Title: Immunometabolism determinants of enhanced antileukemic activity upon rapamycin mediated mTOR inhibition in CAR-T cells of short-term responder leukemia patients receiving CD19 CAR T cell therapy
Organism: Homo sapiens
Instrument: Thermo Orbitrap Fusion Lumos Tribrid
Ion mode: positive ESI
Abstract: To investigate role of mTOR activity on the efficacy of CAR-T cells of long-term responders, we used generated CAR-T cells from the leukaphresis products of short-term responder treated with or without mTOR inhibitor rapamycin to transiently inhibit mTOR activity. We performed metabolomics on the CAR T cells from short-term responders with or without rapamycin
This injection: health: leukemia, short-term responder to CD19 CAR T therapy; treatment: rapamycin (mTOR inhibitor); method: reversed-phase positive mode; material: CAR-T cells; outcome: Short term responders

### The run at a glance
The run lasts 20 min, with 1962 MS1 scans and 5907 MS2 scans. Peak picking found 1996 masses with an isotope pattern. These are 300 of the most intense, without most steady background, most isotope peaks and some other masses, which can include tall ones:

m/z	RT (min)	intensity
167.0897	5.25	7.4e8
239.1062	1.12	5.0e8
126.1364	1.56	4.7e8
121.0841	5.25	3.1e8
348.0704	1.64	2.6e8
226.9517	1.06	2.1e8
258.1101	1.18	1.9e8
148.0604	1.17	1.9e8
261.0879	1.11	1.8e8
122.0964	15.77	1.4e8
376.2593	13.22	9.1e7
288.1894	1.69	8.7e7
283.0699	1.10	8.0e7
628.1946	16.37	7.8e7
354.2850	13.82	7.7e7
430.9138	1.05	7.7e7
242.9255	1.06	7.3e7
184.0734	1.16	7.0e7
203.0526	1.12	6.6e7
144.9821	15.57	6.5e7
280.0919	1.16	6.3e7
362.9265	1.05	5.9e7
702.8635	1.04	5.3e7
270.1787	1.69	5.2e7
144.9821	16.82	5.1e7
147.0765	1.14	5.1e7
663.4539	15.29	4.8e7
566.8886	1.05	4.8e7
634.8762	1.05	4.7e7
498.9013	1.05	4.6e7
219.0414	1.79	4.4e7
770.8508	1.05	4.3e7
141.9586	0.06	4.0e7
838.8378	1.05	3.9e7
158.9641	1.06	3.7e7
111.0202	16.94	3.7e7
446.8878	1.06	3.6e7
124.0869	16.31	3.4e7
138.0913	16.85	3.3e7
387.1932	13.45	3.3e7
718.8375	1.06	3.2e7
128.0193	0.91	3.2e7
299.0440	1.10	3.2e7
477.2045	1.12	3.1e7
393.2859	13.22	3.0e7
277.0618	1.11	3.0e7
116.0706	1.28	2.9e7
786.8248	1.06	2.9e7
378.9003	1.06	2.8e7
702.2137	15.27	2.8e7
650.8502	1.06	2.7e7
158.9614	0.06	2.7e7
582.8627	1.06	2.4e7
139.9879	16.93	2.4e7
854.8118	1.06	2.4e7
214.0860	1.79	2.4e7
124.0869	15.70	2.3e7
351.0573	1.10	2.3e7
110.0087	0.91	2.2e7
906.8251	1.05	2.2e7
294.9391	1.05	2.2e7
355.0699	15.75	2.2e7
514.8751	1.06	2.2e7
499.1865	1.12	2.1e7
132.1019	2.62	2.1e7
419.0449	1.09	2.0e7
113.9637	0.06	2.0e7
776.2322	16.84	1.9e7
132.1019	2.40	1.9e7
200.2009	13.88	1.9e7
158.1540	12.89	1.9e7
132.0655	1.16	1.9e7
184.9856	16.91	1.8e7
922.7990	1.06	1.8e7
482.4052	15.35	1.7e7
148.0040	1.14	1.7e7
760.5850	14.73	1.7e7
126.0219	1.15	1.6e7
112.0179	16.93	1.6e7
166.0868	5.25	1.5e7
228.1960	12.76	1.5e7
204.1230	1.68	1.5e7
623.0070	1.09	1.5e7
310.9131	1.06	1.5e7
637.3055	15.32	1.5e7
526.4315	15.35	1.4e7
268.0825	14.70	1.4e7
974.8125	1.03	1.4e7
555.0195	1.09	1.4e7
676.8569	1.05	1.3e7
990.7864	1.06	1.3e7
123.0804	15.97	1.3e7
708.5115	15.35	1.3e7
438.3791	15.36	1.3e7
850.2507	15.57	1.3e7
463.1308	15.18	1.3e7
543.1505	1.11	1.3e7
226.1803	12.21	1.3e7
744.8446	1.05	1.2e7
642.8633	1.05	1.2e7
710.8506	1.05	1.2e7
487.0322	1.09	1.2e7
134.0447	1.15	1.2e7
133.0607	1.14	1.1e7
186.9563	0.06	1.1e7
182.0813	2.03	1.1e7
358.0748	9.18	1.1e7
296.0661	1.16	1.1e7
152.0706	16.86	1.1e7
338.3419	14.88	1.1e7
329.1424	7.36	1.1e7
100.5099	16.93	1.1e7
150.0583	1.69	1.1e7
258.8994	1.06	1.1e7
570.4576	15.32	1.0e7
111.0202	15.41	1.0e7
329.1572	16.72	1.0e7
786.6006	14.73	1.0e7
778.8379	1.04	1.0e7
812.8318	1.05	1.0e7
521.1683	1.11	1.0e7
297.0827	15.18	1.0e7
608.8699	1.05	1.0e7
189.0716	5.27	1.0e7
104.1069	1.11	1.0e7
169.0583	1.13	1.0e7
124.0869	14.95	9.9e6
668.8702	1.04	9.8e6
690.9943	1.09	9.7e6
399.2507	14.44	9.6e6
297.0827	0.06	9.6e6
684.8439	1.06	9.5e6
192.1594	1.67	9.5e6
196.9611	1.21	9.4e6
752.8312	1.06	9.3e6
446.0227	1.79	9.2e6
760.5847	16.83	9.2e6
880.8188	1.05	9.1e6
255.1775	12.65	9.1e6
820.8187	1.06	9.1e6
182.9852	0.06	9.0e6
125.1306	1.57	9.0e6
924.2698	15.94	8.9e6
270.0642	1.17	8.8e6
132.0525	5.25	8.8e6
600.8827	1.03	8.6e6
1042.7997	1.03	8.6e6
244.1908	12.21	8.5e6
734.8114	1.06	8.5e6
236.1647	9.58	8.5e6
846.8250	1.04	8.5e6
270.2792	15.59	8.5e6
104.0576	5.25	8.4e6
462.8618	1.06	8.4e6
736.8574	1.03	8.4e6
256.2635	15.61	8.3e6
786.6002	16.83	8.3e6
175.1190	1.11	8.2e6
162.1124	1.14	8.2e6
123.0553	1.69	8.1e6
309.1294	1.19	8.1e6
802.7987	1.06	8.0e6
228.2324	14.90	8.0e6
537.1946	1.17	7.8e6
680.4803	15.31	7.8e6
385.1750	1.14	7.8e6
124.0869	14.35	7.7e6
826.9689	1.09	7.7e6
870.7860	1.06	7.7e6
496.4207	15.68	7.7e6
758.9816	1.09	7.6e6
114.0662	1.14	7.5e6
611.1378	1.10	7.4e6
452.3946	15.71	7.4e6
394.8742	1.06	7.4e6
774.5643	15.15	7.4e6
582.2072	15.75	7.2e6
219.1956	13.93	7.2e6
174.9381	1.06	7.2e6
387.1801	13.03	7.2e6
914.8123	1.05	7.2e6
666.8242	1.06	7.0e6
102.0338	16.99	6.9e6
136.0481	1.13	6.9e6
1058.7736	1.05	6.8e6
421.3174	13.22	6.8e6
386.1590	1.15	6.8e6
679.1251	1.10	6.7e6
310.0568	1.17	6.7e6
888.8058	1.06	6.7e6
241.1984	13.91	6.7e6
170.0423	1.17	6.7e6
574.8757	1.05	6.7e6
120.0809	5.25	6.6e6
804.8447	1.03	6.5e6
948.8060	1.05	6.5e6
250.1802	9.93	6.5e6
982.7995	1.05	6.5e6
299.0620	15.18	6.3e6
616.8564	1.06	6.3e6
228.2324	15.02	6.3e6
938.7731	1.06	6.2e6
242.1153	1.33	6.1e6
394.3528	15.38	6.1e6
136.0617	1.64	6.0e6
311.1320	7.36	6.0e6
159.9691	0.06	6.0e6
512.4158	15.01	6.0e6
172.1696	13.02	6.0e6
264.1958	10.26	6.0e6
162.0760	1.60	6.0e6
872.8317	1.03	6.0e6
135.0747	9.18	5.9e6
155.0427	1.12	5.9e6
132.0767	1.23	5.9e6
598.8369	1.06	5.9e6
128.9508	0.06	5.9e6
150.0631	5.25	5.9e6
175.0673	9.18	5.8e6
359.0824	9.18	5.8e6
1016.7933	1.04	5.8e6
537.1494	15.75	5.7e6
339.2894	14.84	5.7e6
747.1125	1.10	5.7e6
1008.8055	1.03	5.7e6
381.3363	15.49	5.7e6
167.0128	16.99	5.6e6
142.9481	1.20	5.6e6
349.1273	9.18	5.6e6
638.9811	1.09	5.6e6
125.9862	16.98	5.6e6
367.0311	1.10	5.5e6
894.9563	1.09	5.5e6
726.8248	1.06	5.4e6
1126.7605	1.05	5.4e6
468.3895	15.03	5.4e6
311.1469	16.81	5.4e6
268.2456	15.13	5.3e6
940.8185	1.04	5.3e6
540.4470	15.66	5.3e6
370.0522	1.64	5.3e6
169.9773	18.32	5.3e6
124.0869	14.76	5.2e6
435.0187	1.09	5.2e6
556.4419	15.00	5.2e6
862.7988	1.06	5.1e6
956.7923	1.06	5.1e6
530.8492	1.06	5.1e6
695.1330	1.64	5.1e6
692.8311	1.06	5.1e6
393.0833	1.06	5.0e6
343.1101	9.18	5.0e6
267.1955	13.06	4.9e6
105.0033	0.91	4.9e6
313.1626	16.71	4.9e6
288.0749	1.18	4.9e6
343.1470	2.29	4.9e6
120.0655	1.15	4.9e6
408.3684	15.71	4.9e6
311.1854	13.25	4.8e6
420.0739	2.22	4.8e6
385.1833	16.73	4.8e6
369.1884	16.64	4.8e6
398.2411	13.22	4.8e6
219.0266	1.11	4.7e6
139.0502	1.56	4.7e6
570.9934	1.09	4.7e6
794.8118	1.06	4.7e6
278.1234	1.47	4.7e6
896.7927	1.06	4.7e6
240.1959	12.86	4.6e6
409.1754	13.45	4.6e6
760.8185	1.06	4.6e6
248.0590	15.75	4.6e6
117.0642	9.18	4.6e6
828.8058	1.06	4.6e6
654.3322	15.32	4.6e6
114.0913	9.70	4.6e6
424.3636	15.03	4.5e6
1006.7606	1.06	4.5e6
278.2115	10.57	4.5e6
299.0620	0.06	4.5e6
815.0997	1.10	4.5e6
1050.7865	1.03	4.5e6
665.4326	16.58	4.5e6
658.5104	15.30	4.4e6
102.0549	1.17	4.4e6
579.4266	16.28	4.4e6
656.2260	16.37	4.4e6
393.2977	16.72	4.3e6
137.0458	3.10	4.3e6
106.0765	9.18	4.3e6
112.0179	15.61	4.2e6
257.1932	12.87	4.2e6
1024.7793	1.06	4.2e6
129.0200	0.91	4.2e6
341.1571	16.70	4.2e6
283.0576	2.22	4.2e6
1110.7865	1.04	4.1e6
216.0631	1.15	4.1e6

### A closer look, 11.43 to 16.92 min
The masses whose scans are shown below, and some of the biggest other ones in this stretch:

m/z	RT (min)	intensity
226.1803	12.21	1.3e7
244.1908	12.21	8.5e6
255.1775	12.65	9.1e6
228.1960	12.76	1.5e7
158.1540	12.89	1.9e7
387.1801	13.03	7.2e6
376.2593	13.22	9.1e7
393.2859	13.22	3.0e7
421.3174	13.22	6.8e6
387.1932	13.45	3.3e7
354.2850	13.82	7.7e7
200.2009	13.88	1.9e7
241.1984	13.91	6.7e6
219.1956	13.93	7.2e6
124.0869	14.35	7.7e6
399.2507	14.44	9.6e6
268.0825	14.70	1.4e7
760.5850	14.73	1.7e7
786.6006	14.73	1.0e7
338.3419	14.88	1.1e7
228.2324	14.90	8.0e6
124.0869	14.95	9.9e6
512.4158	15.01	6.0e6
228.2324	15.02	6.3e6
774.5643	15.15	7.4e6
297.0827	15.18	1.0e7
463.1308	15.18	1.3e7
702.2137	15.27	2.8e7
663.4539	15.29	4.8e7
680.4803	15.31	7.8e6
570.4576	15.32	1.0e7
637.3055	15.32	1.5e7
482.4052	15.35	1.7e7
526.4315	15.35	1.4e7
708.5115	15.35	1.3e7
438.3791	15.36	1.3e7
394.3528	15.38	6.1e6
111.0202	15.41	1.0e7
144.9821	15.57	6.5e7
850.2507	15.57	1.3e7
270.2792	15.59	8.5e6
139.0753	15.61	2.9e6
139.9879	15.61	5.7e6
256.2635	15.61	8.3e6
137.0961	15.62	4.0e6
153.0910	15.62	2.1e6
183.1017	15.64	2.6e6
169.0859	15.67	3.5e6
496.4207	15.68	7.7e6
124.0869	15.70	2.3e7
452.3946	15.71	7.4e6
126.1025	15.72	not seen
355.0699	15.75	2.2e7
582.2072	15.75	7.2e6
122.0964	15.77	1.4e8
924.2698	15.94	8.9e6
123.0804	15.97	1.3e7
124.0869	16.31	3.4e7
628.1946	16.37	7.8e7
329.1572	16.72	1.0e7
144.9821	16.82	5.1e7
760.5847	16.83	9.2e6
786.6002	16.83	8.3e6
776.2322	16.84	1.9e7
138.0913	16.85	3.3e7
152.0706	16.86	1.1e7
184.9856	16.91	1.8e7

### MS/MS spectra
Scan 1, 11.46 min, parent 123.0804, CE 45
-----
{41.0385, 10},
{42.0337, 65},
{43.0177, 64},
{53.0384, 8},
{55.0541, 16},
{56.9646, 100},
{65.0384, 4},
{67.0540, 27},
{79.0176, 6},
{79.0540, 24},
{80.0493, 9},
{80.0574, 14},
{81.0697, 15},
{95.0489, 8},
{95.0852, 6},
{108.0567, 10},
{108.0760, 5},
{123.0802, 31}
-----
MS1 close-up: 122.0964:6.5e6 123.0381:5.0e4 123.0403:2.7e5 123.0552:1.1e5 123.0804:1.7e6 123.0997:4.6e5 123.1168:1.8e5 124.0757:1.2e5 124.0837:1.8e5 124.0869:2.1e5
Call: Ion C8H11O+, likely [M+H]+ of C8H10O; structure open.

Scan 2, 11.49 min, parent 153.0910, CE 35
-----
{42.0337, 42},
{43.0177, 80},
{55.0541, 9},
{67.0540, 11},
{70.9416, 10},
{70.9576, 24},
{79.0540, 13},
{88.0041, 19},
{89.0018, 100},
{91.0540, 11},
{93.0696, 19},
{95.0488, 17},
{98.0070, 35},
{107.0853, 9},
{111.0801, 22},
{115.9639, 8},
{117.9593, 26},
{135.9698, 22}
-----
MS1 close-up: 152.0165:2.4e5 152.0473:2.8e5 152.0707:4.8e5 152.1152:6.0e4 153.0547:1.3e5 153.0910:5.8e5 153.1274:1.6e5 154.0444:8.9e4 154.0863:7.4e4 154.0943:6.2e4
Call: Ion formula C9H13O2+; adduct and structure open. Much of the strong signal is not assigned to this ion.

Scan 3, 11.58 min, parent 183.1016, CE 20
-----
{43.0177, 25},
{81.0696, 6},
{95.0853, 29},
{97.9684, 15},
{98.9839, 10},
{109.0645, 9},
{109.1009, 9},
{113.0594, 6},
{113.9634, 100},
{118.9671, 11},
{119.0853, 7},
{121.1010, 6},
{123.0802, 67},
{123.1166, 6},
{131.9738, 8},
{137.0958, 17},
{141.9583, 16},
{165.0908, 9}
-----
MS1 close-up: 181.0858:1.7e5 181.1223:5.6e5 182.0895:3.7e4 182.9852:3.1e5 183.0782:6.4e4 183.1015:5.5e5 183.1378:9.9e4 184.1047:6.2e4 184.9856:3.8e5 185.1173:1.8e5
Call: Ion C10H15O3+, likely [M+H]+ of C10H14O3; structure open. Much of the strong signal is not assigned to this ion.

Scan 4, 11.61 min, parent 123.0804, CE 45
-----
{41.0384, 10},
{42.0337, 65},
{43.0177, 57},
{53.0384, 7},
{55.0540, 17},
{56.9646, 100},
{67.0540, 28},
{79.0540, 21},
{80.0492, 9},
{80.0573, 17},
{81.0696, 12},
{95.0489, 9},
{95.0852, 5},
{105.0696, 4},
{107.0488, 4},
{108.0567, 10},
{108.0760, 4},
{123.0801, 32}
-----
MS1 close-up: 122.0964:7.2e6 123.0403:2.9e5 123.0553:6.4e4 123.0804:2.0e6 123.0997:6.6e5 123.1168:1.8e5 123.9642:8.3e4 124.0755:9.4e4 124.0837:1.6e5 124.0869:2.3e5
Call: Ion C8H11O+, likely [M+H]+ of C8H10O; structure open.

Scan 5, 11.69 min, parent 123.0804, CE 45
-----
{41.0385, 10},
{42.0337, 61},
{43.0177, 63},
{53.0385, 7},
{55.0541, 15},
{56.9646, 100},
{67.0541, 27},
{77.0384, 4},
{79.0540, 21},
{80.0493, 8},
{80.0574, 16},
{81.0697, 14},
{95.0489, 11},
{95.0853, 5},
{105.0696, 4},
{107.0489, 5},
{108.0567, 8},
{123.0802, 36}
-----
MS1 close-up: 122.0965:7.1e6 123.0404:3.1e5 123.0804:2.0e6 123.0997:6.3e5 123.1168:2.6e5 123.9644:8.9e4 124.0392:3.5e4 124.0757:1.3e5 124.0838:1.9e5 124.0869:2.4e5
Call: Ion C8H11O+, likely [M+H]+ of C8H10O; structure open.

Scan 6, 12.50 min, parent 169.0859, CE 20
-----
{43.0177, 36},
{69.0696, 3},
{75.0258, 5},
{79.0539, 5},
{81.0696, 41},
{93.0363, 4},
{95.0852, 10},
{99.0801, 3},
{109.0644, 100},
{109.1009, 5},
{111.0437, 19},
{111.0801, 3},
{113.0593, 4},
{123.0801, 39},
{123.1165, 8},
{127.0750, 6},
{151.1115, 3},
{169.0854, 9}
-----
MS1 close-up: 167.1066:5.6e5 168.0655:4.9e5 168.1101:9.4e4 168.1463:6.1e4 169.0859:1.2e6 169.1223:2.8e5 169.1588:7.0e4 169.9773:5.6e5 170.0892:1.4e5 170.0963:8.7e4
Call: Ion formula C9H13O3+; adduct and structure open.
Peak formulas, by exact mass:
43.0177: C2H3O+
79.0539: C6H7+
81.0696: C6H9+
95.0852: C7H11+
109.0644: C7H9O+
111.0437: C6H7O2+
123.0801: C8H11O+
127.0750: C7H11O2+
169.0854: C9H13O3+ precursor

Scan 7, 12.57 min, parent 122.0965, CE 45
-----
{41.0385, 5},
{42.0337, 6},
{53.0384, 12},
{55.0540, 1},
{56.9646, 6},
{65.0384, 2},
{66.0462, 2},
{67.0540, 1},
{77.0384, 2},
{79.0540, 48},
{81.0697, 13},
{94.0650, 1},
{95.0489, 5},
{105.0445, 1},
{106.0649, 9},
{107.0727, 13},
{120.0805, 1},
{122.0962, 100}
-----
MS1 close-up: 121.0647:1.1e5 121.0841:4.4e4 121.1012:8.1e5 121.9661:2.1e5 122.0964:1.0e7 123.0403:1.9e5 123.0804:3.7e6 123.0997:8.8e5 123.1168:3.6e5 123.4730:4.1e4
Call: Ion C8H12N+, likely [M+H]+ of C8H11N; structure open.
Peak formulas, by exact mass:
41.0385: C3H5+
42.0337: C2H4N+
53.0384: C4H5+
65.0384: C5H5+
77.0384: C6H5+
79.0540: C6H7+
81.0697: C6H9+
106.0649: C7H8N+
107.0727: C7H9N+•
122.0962: C8H12N+ precursor
Possible structures for C8H11N [M+H]+ (probability):
2,4,6-Trimethylpyridine, Cc1cc(C)nc(C)c1 57%
2,3,6-trimethylpyridine, Cc1ccc(C)c(C)n1 5%
none of these 38%

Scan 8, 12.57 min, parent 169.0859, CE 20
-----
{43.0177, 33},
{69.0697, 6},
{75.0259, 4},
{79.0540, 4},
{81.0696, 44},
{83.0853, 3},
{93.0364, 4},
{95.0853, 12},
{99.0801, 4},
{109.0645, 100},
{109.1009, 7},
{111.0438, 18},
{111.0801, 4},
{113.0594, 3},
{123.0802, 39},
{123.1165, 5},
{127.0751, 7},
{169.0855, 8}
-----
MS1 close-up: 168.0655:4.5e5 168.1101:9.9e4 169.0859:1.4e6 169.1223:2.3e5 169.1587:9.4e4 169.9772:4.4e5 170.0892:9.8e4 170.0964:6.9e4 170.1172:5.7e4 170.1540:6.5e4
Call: Ion C9H13O3+, likely [M+H]+ of C9H12O3; structure open.
Peak formulas, by exact mass:
43.0177: C2H3O+
69.0697: C5H9+
79.0540: C6H7+
81.0696: C6H9+
95.0853: C7H11+
109.0645: C7H9O+
111.0438: C6H7O2+
123.0802: C8H11O+
127.0751: C7H11O2+
169.0855: C9H13O3+ precursor
Possible structures for C9H12O3 [M+H]+ (probability):
3-methyl-2-(3-oxobutyl)-2H-furan-5-one, CC(=O)CCC1OC(=O)C=C1C 27%
3,5-dimethyl-5-(2-oxopropyl)furan-2-one, CC(=O)CC1(C)C=C(C)C(=O)O1 14%
CC(=O)CCC1=C(C)COC1=O (in silico) 5%
none of these 54%

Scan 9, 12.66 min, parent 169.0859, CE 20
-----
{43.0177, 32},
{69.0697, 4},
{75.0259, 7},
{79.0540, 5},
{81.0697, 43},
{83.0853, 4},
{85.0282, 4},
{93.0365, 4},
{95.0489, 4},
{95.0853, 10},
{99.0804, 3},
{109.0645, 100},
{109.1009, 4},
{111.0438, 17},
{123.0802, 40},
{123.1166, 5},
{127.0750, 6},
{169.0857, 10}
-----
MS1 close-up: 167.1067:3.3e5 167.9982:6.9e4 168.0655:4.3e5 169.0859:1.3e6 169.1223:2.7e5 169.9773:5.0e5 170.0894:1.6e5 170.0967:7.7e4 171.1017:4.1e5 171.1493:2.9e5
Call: Ion C9H13O3+, likely [M+H]+ of C9H12O3; structure open.
Peak formulas, by exact mass:
43.0177: C2H3O+
79.0540: C6H7+
81.0697: C6H9+
95.0853: C7H11+
109.0645: C7H9O+
111.0438: C6H7O2+
123.0802: C8H11O+
127.0750: C7H11O2+
169.0857: C9H13O3+ precursor
Possible structures for C9H12O3 [M+H]+ (probability):
3-methyl-2-(3-oxobutyl)-2H-furan-5-one, CC(=O)CCC1OC(=O)C=C1C 27%
3,5-dimethyl-5-(2-oxopropyl)furan-2-one, CC(=O)CC1(C)C=C(C)C(=O)O1 14%
CC(=O)CCC1=C(C)COC1=O (in silico) 5%
none of these 54%

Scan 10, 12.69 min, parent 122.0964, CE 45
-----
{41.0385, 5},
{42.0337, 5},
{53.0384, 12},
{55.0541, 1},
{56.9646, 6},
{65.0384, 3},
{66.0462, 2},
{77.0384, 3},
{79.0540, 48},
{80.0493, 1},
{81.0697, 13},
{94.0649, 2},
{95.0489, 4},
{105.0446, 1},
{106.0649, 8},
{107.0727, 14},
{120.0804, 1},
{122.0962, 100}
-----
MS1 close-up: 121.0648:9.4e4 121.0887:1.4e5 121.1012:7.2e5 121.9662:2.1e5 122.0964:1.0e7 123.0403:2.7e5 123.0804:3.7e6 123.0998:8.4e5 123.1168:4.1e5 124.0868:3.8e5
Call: Ion C8H12N+, likely [M+H]+ of C8H11N; structure open.
Peak formulas, by exact mass:
41.0385: C3H5+
42.0337: C2H4N+
53.0384: C4H5+
65.0384: C5H5+
77.0384: C6H5+
79.0540: C6H7+
81.0697: C6H9+
106.0649: C7H8N+
107.0727: C7H9N+•
122.0962: C8H12N+ precursor
Possible structures for C8H11N [M+H]+ (probability):
2,4,6-Trimethylpyridine, Cc1cc(C)nc(C)c1 57%
2,3,6-trimethylpyridine, Cc1ccc(C)c(C)n1 5%
none of these 38%

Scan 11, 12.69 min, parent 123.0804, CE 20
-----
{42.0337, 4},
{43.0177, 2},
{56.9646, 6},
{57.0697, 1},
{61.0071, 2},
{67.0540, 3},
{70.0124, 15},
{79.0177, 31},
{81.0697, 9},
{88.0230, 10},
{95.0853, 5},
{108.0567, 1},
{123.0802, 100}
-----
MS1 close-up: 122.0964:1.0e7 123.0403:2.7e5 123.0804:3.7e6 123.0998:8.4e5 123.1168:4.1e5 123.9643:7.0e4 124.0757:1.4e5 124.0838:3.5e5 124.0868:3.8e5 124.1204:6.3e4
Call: Ion C8H11O+, likely [M+H]+ of C8H10O; structure open.
Peak formulas, by exact mass:
43.0177: C2H3O+
67.0540: C5H7+
79.0177: C5H3O+
81.0697: C6H9+
95.0853: C7H11+
123.0802: C8H11O+ precursor

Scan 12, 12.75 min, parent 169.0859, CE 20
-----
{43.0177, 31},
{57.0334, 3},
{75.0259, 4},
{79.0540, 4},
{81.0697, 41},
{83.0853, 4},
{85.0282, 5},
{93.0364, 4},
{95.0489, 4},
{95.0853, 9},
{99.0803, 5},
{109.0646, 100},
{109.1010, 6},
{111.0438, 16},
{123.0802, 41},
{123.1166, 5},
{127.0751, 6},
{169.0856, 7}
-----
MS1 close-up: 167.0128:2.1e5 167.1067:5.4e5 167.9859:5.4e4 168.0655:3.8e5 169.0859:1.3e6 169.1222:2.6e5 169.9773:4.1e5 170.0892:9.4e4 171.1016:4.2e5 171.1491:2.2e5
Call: Ion C9H13O3+, likely [M+H]+ of C9H12O3; structure open.
Peak formulas, by exact mass:
43.0177: C2H3O+
81.0697: C6H9+
85.0282: C4H5O2+
95.0853: C7H11+
99.0803: C6H11O+
109.0646: C7H9O+
111.0438: C6H7O2+
123.0802: C8H11O+
127.0751: C7H11O2+
169.0856: C9H13O3+ precursor
Possible structures for C9H12O3 [M+H]+ (probability):
3-methyl-2-(3-oxobutyl)-2H-furan-5-one, CC(=O)CCC1OC(=O)C=C1C 27%
3,5-dimethyl-5-(2-oxopropyl)furan-2-one, CC(=O)CC1(C)C=C(C)C(=O)O1 14%
CC(=O)CCC1=C(C)COC1=O (in silico) 5%
none of these 54%

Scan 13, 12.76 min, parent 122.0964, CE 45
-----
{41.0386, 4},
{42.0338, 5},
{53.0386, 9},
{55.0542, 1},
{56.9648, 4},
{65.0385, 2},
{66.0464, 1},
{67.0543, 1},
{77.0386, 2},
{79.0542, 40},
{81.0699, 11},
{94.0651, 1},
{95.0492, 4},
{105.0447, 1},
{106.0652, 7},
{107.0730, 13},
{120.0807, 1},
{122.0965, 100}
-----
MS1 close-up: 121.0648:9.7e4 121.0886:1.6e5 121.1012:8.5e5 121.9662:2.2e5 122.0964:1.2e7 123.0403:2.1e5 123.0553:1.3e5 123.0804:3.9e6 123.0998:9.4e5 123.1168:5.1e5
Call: Ion C8H12N+, likely [M+H]+ of C8H11N; structure open.
Peak formulas, by exact mass:
41.0386: C3H5+
42.0338: C2H4N+
53.0386: C4H5+
65.0385: C5H5+
77.0386: C6H5+
79.0542: C6H7+
81.0699: C6H9+
106.0652: C7H8N+
107.0730: C7H9N+•
122.0965: C8H12N+ precursor
Possible structures for C8H11N [M+H]+ (probability):
2,4,6-Trimethylpyridine, Cc1cc(C)nc(C)c1 57%
2,3,6-trimethylpyridine, Cc1ccc(C)c(C)n1 5%
none of these 38%

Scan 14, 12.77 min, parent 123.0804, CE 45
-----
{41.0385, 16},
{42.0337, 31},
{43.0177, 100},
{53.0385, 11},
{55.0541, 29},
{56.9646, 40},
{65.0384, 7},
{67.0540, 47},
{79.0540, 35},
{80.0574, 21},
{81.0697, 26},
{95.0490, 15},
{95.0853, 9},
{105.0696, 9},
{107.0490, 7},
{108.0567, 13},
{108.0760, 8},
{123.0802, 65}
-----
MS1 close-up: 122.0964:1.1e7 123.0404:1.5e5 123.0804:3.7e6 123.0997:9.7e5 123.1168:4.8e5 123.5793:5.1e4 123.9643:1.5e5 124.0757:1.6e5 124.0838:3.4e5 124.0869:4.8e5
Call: Ion C8H11O+, likely [M+H]+ of C8H10O; structure open.
Peak formulas, by exact mass:
41.0385: C3H5+
43.0177: C2H3O+
53.0385: C4H5+
55.0541: C4H7+
65.0384: C5H5+
67.0540: C5H7+
79.0540: C6H7+
81.0697: C6H9+
95.0490: C6H7O+
95.0853: C7H11+
105.0696: C8H9+
107.0490: C7H7O+
108.0567: C7H8O+•
123.0802: C8H11O+ precursor

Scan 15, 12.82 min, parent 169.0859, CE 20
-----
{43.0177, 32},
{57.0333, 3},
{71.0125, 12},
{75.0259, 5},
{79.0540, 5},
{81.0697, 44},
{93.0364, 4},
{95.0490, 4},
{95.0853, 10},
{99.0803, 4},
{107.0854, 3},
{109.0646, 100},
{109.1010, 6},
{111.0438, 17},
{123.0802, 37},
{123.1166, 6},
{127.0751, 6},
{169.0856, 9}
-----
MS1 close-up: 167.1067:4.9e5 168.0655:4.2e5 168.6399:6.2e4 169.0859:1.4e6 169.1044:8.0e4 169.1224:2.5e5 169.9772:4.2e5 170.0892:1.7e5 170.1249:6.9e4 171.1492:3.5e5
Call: Ion C9H13O3+, likely [M+H]+ of C9H12O3; structure open.
Peak formulas, by exact mass:
43.0177: C2H3O+
71.0125: C3H3O2+
79.0540: C6H7+
81.0697: C6H9+
95.0490: C6H7O+
95.0853: C7H11+
109.0646: C7H9O+
111.0438: C6H7O2+
123.0802: C8H11O+
127.0751: C7H11O2+
169.0856: C9H13O3+ precursor
Possible structures for C9H12O3 [M+H]+ (probability):
3-methyl-2-(3-oxobutyl)-2H-furan-5-one, CC(=O)CCC1OC(=O)C=C1C 27%
3,5-dimethyl-5-(2-oxopropyl)furan-2-one, CC(=O)CC1(C)C=C(C)C(=O)O1 14%
CC(=O)CCC1=C(C)COC1=O (in silico) 5%
none of these 54%

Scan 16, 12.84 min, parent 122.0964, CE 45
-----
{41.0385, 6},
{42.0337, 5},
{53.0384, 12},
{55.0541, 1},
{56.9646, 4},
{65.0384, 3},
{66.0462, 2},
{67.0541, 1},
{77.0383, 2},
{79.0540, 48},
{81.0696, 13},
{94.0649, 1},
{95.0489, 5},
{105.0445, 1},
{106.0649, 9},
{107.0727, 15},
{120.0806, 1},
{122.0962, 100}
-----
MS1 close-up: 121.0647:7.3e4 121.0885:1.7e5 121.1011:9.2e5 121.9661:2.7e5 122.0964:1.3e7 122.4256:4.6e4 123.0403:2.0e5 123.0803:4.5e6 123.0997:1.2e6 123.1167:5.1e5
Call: Ion C8H12N+, likely [M+H]+ of C8H11N; structure open.
Peak formulas, by exact mass:
41.0385: C3H5+
42.0337: C2H4N+
53.0384: C4H5+
65.0384: C5H5+
79.0540: C6H7+
81.0696: C6H9+
106.0649: C7H8N+
107.0727: C7H9N+•
122.0962: C8H12N+ precursor
Possible structures for C8H11N [M+H]+ (probability):
2,4,6-Trimethylpyridine, Cc1cc(C)nc(C)c1 57%
2,3,6-trimethylpyridine, Cc1ccc(C)c(C)n1 5%
none of these 38%

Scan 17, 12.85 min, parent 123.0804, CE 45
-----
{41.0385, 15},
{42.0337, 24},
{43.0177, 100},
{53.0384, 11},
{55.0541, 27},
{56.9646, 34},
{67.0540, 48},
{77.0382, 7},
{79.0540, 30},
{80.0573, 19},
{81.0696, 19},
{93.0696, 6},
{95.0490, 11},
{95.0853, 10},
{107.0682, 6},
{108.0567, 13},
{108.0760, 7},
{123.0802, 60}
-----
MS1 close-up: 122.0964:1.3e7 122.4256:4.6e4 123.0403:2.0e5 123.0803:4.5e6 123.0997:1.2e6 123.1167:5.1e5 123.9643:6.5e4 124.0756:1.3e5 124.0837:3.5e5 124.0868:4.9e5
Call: Ion C8H11O+, likely [M+H]+ of C8H10O; structure open.
Peak formulas, by exact mass:
41.0385: C3H5+
43.0177: C2H3O+
53.0384: C4H5+
55.0541: C4H7+
67.0540: C5H7+
77.0382: C6H5+
79.0540: C6H7+
81.0696: C6H9+
93.0696: C7H9+
95.0490: C6H7O+
95.0853: C7H11+
108.0567: C7H8O+•
123.0802: C8H11O+ precursor

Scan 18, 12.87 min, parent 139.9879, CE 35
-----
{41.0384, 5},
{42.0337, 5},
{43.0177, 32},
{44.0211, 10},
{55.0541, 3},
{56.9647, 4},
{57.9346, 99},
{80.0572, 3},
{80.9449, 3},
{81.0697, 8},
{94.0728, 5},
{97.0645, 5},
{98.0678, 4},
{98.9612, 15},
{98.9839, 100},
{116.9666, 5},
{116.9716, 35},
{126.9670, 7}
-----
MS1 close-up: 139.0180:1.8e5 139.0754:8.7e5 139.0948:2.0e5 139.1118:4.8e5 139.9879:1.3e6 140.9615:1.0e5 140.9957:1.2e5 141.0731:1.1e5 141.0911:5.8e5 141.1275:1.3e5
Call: Reads as inorganic or metal-containing ion. A better scan would help confirm this.

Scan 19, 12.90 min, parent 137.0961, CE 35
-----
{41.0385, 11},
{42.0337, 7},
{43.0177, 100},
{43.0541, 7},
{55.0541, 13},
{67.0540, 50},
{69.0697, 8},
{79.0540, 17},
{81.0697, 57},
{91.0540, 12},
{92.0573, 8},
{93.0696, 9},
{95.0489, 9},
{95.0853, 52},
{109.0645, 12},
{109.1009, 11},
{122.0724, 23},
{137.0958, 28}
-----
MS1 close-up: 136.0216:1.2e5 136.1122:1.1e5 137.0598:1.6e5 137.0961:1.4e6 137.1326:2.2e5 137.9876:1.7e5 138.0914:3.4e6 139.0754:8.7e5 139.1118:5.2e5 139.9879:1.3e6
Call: Ion formula C9H13O+; adduct and structure open.
Peak formulas, by exact mass:
41.0385: C3H5+
43.0177: C2H3O+
43.0541: C3H7+
55.0541: C4H7+
67.0540: C5H7+
69.0697: C5H9+
79.0540: C6H7+
81.0697: C6H9+
91.0540: C7H7+
93.0696: C7H9+
95.0489: C6H7O+
95.0853: C7H11+
109.0645: C7H9O+
109.1009: C8H13+
122.0724: C8H10O+•
137.0958: C9H13O+ precursor

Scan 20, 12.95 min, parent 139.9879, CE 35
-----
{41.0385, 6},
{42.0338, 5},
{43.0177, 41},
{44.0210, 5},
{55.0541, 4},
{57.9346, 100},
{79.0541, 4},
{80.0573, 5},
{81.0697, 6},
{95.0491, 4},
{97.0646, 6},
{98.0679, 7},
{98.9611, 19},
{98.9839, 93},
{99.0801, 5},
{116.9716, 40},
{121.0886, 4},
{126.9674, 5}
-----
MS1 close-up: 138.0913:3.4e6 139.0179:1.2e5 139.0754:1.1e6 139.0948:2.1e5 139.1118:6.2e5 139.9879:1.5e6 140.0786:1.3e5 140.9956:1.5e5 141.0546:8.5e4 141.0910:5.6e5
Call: Reads as inorganic or metal-containing ion. A better scan would help confirm this.

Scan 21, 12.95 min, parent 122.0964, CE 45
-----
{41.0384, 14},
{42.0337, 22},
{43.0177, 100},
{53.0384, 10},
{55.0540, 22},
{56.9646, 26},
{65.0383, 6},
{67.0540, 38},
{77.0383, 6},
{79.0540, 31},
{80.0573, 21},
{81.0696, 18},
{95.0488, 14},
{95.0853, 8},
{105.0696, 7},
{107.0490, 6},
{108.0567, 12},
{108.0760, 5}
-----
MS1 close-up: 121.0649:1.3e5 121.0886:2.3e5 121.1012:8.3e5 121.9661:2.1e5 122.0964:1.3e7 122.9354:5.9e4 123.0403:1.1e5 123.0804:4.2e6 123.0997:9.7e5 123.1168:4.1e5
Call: Tentative composition C8H12N+. Much of the strong signal is not assigned to this ion.

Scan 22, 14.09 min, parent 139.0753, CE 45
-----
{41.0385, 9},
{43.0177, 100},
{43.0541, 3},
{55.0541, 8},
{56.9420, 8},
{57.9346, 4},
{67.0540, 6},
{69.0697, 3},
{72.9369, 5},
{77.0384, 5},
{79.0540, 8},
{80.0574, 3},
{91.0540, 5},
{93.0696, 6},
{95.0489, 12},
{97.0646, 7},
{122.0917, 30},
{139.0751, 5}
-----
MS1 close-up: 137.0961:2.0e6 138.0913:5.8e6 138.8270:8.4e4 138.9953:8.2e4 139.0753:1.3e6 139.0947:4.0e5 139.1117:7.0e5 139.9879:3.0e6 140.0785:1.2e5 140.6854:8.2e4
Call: Ion C8H11O2+, likely [M+H]+ of C8H10O2; structure open.
Peak formulas, by exact mass:
41.0385: C3H5+
43.0177: C2H3O+
55.0541: C4H7+
67.0540: C5H7+
77.0384: C6H5+
79.0540: C6H7+
91.0540: C7H7+
93.0696: C7H9+
95.0489: C6H7O+
97.0646: C6H9O+
139.0751: C8H11O2+ precursor
Possible structures for C8H10O2 [M+H]+ (probability):
2-Acetyl-3,5-dimethylfuran, CC(=O)c1oc(C)cc1C 7%
3-Acetyl-2,5-dimethylfuran, CC(=O)c1cc(C)oc1C 3%
1-(4,5-dimethylfuran-2-yl)ethanone, CC(=O)c1cc(C)c(C)o1 3%
none of these 87%

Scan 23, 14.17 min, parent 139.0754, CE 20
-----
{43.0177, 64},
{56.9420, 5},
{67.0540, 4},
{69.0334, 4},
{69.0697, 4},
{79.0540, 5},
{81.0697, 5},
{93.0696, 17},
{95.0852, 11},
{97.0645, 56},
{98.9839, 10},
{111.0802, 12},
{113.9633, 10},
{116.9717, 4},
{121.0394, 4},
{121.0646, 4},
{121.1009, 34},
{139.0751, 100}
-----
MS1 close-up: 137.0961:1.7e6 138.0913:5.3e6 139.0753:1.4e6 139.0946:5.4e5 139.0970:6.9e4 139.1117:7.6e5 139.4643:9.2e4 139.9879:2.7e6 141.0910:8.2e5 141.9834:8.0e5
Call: Ion C8H11O2+, likely [M+H]+ of C8H10O2; structure open. The spectrum may be mixed.
Peak formulas, by exact mass:
43.0177: C2H3O+
67.0540: C5H7+
69.0334: C4H5O+
69.0697: C5H9+
79.0540: C6H7+
81.0697: C6H9+
93.0696: C7H9+
95.0852: C7H11+
97.0645: C6H9O+
111.0802: C7H11O+
121.0646: C8H9O+
139.0751: C8H11O2+ precursor

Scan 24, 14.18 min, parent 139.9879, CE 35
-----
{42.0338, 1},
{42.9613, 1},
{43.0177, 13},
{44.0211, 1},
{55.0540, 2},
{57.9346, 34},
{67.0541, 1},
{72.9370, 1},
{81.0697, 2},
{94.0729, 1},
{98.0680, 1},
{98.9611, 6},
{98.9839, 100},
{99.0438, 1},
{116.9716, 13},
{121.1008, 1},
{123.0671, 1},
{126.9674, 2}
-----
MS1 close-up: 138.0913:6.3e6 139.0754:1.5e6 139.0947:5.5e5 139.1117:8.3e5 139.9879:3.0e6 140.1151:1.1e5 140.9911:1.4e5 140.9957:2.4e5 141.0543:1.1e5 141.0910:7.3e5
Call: Reads as inorganic or metal-containing ion. A better scan would help confirm this.

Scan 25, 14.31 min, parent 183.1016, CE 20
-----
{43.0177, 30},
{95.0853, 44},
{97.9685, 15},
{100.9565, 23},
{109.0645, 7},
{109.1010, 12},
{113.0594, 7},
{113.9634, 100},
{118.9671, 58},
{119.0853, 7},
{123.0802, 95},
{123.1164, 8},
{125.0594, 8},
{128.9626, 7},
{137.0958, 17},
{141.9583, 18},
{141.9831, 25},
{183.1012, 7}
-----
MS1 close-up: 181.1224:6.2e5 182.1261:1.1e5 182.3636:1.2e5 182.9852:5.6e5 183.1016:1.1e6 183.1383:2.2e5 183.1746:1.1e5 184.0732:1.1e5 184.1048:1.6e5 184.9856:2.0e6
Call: Ion C10H15O3+, likely [M+H]+ of C10H14O3; structure open. Much of the strong signal is not assigned to this ion.

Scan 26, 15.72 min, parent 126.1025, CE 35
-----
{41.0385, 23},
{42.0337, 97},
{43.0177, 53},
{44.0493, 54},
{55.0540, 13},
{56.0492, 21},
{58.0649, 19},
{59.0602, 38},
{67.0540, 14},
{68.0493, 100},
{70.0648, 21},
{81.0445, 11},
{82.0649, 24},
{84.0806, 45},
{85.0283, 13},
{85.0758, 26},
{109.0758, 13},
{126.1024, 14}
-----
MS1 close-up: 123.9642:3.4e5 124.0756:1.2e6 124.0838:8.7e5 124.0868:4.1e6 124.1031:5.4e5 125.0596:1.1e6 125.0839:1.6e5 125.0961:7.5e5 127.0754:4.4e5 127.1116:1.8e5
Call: Ion formula C6H12N3+; adduct and structure open.
Peak formulas, by exact mass:
41.0385: C3H5+
42.0337: C2H4N+
44.0493: C2H6N+
55.0540: C4H7+
56.0492: C3H6N+
58.0649: C3H8N+
59.0602: C2H7N2+
67.0540: C5H7+
68.0493: C4H6N+
70.0648: C4H8N+
81.0445: C4H5N2+
82.0649: C5H8N+
84.0806: C5H10N+
85.0758: C4H9N2+
109.0758: C6H9N2+
126.1024: C6H12N3+ precursor

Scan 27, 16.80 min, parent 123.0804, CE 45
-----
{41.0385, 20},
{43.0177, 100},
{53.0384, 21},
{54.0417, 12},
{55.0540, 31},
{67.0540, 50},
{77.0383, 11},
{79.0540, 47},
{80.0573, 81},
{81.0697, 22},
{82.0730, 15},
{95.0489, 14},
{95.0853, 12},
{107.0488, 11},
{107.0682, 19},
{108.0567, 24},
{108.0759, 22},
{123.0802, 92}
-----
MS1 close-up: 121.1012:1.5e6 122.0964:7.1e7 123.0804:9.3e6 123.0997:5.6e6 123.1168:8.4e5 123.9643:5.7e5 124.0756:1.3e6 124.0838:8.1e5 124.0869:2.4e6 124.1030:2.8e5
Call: Ion formula C8H11O+; adduct and structure open.
Peak formulas, by exact mass:
41.0385: C3H5+
43.0177: C2H3O+
53.0384: C4H5+
55.0540: C4H7+
67.0540: C5H7+
77.0383: C6H5+
79.0540: C6H7+
81.0697: C6H9+
95.0489: C6H7O+
95.0853: C7H11+
107.0488: C7H7O+
108.0567: C7H8O+•
123.0802: C8H11O+ precursor

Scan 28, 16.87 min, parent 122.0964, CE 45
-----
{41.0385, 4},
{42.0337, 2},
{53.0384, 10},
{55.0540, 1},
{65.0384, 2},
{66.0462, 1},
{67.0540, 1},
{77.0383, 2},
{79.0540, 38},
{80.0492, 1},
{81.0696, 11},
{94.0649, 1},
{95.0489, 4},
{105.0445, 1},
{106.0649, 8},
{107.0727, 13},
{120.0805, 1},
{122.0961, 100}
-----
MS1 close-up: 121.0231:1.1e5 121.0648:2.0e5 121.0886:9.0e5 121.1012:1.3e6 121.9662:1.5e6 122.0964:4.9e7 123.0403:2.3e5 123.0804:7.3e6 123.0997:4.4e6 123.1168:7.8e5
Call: Ion C8H12N+, likely [M+H]+ of C8H11N; structure open.
Peak formulas, by exact mass:
41.0385: C3H5+
42.0337: C2H4N+
53.0384: C4H5+
65.0384: C5H5+
77.0383: C6H5+
79.0540: C6H7+
81.0696: C6H9+
106.0649: C7H8N+
107.0727: C7H9N+•
122.0961: C8H12N+ precursor
Possible structures for C8H11N [M+H]+ (probability):
2,4,6-Trimethylpyridine, Cc1cc(C)nc(C)c1 48%
2,3,6-trimethylpyridine, Cc1ccc(C)c(C)n1 6%
none of these 46%

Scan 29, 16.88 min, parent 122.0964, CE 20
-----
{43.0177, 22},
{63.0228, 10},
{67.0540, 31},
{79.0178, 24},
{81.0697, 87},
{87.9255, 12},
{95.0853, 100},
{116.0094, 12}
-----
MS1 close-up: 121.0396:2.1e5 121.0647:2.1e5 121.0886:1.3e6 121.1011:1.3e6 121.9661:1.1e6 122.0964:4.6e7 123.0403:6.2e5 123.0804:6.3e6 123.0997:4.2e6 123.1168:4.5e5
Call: Ion formula C8H12N+; adduct and structure open.
Peak formulas, by exact mass:
63.0228: C5H3+
67.0540: C5H7+
81.0697: C6H9+
95.0853: C7H11+

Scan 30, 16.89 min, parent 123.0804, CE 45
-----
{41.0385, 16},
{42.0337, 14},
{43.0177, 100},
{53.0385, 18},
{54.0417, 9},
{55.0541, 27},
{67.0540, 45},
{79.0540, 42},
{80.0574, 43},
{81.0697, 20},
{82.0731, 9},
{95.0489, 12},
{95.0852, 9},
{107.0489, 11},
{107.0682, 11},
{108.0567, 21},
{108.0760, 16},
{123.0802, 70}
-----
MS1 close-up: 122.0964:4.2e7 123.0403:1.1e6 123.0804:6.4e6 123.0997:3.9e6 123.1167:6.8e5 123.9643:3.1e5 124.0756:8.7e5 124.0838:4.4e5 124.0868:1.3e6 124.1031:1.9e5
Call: Ion formula C8H11O+; adduct and structure open.
Peak formulas, by exact mass:
41.0385: C3H5+
43.0177: C2H3O+
53.0385: C4H5+
55.0541: C4H7+
67.0540: C5H7+
79.0540: C6H7+
81.0697: C6H9+
95.0489: C6H7O+
95.0852: C7H11+
107.0489: C7H7O+
108.0567: C7H8O+•
123.0802: C8H11O+ precursor

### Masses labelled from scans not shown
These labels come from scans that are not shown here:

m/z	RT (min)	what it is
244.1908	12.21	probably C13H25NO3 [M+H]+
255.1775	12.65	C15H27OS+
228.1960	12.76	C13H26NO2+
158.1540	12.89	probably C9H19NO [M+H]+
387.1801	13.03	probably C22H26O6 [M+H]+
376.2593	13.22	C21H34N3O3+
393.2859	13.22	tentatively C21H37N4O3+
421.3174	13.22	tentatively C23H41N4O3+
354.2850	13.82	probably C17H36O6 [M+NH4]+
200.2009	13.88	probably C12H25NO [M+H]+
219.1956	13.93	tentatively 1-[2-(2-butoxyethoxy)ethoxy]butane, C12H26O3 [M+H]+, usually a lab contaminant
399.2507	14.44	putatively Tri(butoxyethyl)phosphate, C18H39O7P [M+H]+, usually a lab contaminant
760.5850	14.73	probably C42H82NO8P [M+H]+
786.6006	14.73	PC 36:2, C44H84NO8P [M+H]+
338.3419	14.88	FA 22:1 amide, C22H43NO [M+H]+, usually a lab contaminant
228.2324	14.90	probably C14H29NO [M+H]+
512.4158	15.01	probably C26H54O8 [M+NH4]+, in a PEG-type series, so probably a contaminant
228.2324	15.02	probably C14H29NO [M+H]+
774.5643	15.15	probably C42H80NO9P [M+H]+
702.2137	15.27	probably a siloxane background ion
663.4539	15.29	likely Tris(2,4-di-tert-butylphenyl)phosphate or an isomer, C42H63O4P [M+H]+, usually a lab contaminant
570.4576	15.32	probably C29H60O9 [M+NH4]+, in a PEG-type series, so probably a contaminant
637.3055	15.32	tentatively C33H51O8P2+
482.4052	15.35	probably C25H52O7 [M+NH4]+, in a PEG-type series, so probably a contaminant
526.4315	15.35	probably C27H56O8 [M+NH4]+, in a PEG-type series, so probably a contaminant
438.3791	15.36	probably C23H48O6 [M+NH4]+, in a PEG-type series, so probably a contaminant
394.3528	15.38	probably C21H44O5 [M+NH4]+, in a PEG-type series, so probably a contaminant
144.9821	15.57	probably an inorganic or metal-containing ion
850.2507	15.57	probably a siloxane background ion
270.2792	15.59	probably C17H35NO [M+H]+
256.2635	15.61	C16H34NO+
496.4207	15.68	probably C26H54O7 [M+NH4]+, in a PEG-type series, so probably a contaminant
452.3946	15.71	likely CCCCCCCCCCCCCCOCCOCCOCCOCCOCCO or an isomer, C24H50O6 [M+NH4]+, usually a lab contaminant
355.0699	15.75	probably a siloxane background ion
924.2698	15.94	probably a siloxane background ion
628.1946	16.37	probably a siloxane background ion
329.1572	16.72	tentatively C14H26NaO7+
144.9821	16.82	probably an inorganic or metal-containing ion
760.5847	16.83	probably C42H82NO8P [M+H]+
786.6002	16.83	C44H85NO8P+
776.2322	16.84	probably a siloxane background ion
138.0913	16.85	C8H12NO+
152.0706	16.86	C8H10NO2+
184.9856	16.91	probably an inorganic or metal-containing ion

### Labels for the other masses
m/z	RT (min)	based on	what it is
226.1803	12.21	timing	probably [M+H-H2O]+ of the molecule that gives 244.1908 (C13H25NO3)
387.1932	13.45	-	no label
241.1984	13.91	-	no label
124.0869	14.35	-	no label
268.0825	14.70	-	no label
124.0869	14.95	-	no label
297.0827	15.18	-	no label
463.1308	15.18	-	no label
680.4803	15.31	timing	probably [M+NH4]+ of the molecule that gives 663.4539 (likely Tris(2,4-di-tert-butylphenyl)phosphate or an isomer), usually a lab contaminant
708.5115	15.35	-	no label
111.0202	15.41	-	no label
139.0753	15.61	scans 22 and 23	probably C8H10O2 [M+H]+
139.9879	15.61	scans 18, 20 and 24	probably an inorganic or metal-containing ion
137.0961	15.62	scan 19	C9H13O+
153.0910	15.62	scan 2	probably C9H13O2+ (the spectrum may be mixed)
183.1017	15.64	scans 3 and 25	probably C10H14O3 [M+H]+ (the spectrum may be mixed)
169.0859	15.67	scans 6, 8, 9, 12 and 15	probably C9H12O3 [M+H]+
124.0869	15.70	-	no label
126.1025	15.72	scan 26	C6H12N3+ (not in the survey scan, so doubtful)
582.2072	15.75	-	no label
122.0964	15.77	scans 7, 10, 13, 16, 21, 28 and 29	probably C8H11N [M+H]+
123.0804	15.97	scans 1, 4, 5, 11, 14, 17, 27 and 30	probably C8H10O [M+H]+
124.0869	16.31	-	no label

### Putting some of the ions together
- At 12.21 min, 2 masses probably come from one molecule, C13H25NO3: 244.1908 [M+H]+ and 226.1803 [M+H-H2O]+.
- At 15.29 min, 2 masses probably come from one molecule, likely Tris(2,4-di-tert-butylphenyl)phosphate or an isomer (C42H63O4P), usually a lab contaminant: 663.4539 [M+H]+ and 680.4803 [M+NH4]+.